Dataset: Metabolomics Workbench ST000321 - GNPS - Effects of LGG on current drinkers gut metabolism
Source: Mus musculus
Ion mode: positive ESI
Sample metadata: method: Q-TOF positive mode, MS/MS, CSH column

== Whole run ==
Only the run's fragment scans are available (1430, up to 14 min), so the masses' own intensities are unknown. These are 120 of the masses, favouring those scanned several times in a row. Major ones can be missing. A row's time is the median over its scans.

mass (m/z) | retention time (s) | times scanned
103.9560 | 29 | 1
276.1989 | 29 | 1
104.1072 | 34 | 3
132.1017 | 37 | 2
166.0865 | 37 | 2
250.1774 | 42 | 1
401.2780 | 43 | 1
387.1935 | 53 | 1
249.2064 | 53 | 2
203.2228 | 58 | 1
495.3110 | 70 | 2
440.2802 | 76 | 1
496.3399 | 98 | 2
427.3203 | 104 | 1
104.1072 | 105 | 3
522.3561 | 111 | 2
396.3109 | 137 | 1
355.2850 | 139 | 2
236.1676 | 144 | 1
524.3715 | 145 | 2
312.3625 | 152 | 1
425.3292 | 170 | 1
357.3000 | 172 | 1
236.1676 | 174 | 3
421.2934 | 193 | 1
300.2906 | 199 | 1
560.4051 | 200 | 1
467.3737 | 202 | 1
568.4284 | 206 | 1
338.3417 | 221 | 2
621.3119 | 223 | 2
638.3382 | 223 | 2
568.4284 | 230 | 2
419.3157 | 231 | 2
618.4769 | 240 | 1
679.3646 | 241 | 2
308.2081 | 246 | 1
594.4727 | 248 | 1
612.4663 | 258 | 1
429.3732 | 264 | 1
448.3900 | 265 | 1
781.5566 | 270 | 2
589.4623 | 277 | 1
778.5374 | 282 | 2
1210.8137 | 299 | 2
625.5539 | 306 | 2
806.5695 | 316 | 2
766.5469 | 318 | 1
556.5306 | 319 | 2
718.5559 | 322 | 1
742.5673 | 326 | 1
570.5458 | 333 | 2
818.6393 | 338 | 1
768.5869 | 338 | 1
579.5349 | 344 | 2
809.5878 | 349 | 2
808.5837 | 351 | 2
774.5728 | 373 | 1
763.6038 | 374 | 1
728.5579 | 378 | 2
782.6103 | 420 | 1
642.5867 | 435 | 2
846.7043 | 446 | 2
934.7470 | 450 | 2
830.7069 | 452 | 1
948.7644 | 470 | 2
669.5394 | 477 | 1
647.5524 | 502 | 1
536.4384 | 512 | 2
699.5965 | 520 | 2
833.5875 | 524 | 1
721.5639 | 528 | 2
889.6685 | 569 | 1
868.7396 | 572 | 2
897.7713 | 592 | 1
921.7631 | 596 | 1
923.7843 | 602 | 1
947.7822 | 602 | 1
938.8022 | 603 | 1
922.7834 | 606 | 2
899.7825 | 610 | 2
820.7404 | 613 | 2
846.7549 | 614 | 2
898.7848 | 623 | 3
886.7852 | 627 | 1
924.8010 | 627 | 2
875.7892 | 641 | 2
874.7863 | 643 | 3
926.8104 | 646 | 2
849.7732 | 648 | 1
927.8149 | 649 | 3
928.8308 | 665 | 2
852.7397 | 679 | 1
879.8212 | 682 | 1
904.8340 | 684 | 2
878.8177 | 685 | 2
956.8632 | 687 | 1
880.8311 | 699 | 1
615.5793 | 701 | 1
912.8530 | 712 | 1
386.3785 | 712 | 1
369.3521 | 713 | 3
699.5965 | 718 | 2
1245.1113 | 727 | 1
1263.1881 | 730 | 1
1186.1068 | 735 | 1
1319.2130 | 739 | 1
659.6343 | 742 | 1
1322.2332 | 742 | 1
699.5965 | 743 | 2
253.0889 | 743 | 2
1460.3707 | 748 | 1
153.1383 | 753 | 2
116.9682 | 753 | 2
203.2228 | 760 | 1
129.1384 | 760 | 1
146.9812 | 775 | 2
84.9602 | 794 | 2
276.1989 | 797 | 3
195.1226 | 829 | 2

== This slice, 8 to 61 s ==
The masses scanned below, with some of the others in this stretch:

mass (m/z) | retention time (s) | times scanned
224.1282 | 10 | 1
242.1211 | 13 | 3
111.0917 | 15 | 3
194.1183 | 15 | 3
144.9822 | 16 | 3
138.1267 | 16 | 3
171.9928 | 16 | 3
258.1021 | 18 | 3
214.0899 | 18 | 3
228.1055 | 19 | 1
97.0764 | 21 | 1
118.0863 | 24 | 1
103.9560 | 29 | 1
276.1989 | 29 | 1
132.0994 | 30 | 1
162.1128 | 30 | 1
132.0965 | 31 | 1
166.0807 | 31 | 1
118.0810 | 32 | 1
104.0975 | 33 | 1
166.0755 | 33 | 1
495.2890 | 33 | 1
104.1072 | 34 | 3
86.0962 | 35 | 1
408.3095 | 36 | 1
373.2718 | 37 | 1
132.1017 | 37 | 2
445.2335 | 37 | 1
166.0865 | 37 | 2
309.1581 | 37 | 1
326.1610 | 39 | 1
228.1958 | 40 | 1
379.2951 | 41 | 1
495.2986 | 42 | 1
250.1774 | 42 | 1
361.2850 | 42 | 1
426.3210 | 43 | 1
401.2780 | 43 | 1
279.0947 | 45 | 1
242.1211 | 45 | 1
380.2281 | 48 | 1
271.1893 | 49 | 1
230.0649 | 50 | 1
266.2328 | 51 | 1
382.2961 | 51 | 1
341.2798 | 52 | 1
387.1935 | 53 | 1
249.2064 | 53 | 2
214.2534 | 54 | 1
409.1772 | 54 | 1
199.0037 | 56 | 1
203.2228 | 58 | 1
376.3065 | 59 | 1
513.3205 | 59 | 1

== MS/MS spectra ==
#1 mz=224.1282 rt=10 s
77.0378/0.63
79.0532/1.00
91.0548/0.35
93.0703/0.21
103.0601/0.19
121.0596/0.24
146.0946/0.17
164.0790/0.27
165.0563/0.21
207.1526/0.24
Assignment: Composition C12H18NO3+; not identified further.
Peak assignments: 77.0378 C6H5+; 79.0532 C6H7+; 93.0703 C7H9+

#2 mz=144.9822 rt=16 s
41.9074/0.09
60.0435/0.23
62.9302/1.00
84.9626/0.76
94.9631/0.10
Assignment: Likely inorganic or metal-containing ion.

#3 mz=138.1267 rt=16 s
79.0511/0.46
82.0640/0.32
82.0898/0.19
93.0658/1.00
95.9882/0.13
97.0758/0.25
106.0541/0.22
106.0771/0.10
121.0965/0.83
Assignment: Precursor loses C4H8 to 82.0640. No formula scored well. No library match.

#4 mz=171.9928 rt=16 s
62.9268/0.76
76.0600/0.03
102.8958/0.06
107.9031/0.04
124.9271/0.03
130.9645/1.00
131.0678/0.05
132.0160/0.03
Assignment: Likely inorganic or metal-containing ion.

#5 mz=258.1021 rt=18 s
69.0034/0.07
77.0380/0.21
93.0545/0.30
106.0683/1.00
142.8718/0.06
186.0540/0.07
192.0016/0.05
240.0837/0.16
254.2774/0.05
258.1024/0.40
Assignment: By mass alone: 93.0545 C3H9O3+, 77.0380 C6H5+. No formula scored well. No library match.

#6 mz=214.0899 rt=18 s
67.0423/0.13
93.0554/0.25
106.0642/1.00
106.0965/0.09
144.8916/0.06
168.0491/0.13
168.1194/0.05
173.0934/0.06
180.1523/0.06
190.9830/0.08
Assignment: Ion C10H16NO2S+, likely [M+H]+ of C10H15NO2S; structure open. A better scan would help confirm this.
Peak assignments: 106.0642 C7H8N+

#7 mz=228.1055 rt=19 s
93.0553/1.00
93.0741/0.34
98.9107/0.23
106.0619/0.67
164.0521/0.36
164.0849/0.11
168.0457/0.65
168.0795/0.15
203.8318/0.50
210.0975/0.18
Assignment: Composition C11H18NO2S+; not identified further. A better scan would help confirm this. Much of the strong signal is not assigned to this ion.

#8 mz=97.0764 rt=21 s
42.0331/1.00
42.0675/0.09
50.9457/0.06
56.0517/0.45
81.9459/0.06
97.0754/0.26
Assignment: Tentative composition C5H9N2+.
Peak assignments: 42.0331 C2H4N+; 97.0754 precursor

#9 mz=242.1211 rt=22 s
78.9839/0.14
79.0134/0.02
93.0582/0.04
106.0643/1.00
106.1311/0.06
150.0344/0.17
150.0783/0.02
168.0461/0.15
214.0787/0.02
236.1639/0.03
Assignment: Ion C12H20NO2S+, likely [M+H]+ of C12H19NO2S; structure open. A better scan would help confirm this.
Peak assignments: 78.9839 CH3O2S+; 106.0643 C7H8N+; 168.0461 C8H10NOS+

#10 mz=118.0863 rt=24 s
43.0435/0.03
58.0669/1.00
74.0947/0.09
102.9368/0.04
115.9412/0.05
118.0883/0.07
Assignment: Composition C5H12NO2+; not identified further. Much of the strong signal is not assigned to this ion.

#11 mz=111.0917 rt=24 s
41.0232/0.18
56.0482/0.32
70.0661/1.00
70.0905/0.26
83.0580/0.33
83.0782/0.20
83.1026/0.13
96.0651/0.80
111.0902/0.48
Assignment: Composition C6H11N2+; not identified further. A better scan would help confirm this. Much of the strong signal is not assigned to this ion.

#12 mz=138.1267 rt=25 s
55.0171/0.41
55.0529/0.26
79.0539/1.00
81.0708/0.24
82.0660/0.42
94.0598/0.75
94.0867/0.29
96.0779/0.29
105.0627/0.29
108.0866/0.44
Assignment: Precursor loses C3H9N to 79.0539. By mass alone: 79.0539 C6H7+. No formula scored well. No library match.

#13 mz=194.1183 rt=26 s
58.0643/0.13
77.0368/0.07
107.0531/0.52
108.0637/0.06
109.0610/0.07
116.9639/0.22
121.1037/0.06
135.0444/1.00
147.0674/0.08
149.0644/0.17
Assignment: Tentative composition C11H16NO2+. A better scan would help confirm this.
Peak assignments: 58.0643 C3H8N+; 135.0444 C8H7O2+

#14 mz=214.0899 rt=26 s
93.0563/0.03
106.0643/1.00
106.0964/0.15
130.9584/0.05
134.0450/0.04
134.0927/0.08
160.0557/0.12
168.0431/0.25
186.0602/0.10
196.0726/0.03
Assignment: Ion C10H16NO2S+, likely [M+H]+ of C10H15NO2S; structure open.
Peak assignments: 106.0643 C7H8N+

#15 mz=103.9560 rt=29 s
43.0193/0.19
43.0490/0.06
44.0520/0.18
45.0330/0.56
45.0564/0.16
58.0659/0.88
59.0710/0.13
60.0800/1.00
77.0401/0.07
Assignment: No formula scored well. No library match.

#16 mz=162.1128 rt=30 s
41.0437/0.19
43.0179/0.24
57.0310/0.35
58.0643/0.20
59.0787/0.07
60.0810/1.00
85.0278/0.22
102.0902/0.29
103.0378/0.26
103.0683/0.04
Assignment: Composition C7H16NO3+; not identified further.
Peak assignments: 43.0179 C2H3O+; 58.0643 C3H8N+; 60.0810 C3H10N+; 85.0278 C4H5O2+; 102.0902 C5H12NO+; 103.0378 C4H7O3+

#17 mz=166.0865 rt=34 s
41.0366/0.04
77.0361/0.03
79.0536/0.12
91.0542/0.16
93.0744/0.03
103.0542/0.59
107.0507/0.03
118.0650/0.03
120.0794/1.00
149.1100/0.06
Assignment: Putatively Phenylalanine (C9H11NO2, [M+H]+): NC(Cc1ccccc1)C(=O)O.
Peak assignments: 79.0536 C6H7+ from *c1ccccc1; 91.0542 C7H7+ benzyl/tropylium; 103.0542 C8H7+; 120.0794 C8H10N+ phenylalanine immonium

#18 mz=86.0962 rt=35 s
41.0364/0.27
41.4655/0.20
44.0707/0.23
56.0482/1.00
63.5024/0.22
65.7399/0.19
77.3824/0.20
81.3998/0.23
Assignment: Composition C5H12N+; not identified further. Possibly formed in the source. Much of the strong signal is not assigned to this ion.

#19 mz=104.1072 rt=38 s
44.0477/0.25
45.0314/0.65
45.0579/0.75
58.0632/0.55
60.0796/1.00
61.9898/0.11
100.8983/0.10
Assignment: Tentative composition C5H14NO+. This spectrum alone may not be enough to confirm it.
Peak assignments: 60.0796 C3H10N+

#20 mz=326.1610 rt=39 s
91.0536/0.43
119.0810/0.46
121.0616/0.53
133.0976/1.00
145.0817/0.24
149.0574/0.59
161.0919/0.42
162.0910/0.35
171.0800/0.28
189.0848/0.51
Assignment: Tentative composition C16H24NO6+. A better scan would help confirm this. Much of the strong signal is not assigned to this ion.

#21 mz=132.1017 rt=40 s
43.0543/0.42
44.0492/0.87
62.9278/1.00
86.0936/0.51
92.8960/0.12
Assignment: Ion C6H14NO2+, likely [M+H]+ of C6H13NO2; structure open.

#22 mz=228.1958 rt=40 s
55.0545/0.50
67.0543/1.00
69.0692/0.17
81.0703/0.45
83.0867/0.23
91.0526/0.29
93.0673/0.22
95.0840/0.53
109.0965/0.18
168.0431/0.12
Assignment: Composition C13H26NO2+; not identified further. A better scan would help confirm this.
Peak assignments: 55.0545 C4H7+; 67.0543 C5H7+; 69.0692 C5H9+; 81.0703 C6H9+

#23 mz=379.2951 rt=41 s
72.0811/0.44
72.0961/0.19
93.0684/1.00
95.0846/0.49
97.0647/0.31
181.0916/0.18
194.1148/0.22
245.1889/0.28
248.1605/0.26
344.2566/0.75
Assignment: Tentative composition C22H39N2O3+. This ion alone may not settle the call.

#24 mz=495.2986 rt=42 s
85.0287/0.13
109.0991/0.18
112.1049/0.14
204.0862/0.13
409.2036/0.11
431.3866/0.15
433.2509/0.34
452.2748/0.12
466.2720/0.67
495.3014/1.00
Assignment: No formula scored well. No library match.

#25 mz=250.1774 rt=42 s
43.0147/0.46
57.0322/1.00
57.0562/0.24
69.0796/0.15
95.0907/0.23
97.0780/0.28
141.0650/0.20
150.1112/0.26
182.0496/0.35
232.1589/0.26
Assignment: Tentative composition C13H25NNaO2+. This ion alone may not settle the call.

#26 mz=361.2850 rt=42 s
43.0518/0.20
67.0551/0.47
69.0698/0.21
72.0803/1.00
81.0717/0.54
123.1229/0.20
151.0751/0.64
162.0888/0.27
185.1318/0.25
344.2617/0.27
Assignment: Tentative composition C22H37N2O2+.

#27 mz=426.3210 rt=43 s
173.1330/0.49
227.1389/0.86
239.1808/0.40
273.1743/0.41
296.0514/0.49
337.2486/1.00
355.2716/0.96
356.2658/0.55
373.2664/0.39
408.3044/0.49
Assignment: Tentative composition C24H44NO5+. Much of the strong signal is not assigned to this ion.

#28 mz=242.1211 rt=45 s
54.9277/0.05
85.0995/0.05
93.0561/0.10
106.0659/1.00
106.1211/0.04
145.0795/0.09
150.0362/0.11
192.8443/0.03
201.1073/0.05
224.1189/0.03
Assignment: Tentative composition C12H20NO2S+. A better scan would help confirm this.

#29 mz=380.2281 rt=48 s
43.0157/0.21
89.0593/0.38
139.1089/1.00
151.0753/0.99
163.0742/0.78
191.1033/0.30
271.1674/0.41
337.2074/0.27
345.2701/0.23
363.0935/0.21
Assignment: By mass alone: 151.0753 C9H11O2+, 89.0593 C4H9O2+. Commonly read as 89.0593 (polyethylene glycol unit), though other structures fit. No formula scored well. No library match.

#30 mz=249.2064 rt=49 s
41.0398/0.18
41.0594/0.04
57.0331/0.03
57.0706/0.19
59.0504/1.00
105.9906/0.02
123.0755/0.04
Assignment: Tentative composition C13H29O4+. A better scan would help confirm this.

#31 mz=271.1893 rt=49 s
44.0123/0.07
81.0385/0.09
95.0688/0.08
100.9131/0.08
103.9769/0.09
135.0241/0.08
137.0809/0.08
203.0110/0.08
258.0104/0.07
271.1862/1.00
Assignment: Tentative composition C13H28NaO4+. This ion alone may not settle the call.

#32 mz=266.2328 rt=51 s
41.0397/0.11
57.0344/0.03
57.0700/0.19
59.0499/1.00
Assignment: Tentative composition C13H32NO4+. This ion alone may not settle the call.

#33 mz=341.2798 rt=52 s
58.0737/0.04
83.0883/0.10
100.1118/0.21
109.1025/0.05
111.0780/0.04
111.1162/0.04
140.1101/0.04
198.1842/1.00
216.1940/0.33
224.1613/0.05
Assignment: [M+H]+ of C19H36N2O3; a weak lead is CUDA (internal standard), O=C(O)CCCCCCCCCCCNC(=O)NC1CCCCC1 or something close to it. A better scan would help confirm this.
Peak assignments: 100.1118 C6H14N+; 111.1162 C8H15+; 198.1842 C12H24NO+; 216.1940 C12H26NO2+
Structure candidates for C19H36N2O3 [M+H]+, most likely first: CUDA (internal standard), O=C(O)CCCCCCCCCCCNC(=O)NC1CCCCC1, p=36%; not listed, p=64%

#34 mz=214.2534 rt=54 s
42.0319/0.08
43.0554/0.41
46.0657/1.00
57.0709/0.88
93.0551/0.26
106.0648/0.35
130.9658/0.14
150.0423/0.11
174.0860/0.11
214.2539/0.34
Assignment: Composition C14H32N+; not identified further. A better scan would help confirm this.

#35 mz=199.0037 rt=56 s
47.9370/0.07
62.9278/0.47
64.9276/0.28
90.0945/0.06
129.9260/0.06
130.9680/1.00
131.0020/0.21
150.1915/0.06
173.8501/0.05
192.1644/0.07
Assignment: Likely inorganic or metal-containing ion.

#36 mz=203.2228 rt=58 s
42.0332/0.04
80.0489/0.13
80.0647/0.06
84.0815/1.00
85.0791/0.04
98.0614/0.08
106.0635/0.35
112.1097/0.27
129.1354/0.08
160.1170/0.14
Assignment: Tentative composition C10H27N4+.

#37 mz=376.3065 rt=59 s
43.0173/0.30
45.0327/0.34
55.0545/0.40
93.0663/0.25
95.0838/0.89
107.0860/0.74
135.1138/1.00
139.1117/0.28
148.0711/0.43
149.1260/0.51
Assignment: Tentative composition C20H42NO5+. Much of the strong signal is not assigned to this ion.

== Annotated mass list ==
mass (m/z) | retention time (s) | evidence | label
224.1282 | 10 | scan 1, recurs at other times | C12H18NO3+ (perhaps background, or a peak's tail)
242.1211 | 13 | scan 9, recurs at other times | probably C12H19NO2S [M+H]+ (perhaps background, or a peak's tail)
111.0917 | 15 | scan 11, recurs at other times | probably C6H11N2+ (the spectrum may be mixed) (perhaps background, or a peak's tail)
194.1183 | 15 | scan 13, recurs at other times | tentatively C11H16NO2+ (perhaps background, or a peak's tail)
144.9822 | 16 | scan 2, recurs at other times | probably an inorganic or metal-containing ion (perhaps background, or a peak's tail)
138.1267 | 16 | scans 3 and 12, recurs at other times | unassigned (perhaps background, or a peak's tail)
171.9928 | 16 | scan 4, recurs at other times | probably an inorganic or metal-containing ion (perhaps background, or a peak's tail)
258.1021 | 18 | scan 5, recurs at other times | unassigned (perhaps background, or a peak's tail)
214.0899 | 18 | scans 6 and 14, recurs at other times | probably C10H15NO2S [M+H]+ (perhaps background, or a peak's tail)
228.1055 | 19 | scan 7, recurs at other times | probably C11H18NO2S+ (the spectrum may be mixed) (perhaps background, or a peak's tail)
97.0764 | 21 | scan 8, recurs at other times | tentatively C5H9N2+ (perhaps background, or a peak's tail)
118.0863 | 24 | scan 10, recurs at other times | probably C5H12NO2+ (the spectrum may be mixed) (perhaps background, or a peak's tail)
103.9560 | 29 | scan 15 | unassigned
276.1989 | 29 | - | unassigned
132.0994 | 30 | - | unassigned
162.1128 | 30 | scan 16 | C7H16NO3+
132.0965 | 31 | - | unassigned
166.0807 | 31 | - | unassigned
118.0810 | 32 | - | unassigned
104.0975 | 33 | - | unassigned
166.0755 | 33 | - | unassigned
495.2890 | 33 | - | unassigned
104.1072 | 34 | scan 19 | tentatively C5H14NO+
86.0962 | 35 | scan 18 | probably C5H12N+ (the spectrum may be mixed)
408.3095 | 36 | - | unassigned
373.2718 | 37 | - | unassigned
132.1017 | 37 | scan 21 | probably C6H13NO2 [M+H]+
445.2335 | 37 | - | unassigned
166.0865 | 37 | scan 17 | putatively Phenylalanine, C9H11NO2 [M+H]+
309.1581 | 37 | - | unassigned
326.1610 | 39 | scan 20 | tentatively C16H24NO6+ (the spectrum may be mixed)
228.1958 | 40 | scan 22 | probably C13H26NO2+
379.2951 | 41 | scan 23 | tentatively C22H39N2O3+
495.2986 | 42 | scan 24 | unassigned
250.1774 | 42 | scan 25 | tentatively C13H25NNaO2+
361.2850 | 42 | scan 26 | tentatively C22H37N2O2+
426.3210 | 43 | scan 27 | tentatively C24H44NO5+ (the spectrum may be mixed)
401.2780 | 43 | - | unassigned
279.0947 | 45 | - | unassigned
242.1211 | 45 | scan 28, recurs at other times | tentatively C12H20NO2S+ (perhaps background, or a peak's tail)
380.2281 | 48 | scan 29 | unassigned
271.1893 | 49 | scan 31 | tentatively C13H28NaO4+
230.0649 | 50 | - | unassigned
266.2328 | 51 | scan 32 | tentatively C13H32NO4+
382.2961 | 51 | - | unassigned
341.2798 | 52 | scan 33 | tentatively CUDA (internal standard) or an isomer, C19H36N2O3 [M+H]+, often an added standard
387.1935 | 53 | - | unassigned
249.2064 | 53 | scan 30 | tentatively C13H29O4+
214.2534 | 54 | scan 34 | probably C14H32N+
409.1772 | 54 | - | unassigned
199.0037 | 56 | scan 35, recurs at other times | probably an inorganic or metal-containing ion (perhaps background, or a peak's tail)
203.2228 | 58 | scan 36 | tentatively C10H27N4+
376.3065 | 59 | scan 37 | tentatively C20H42NO5+ (the spectrum may be mixed)
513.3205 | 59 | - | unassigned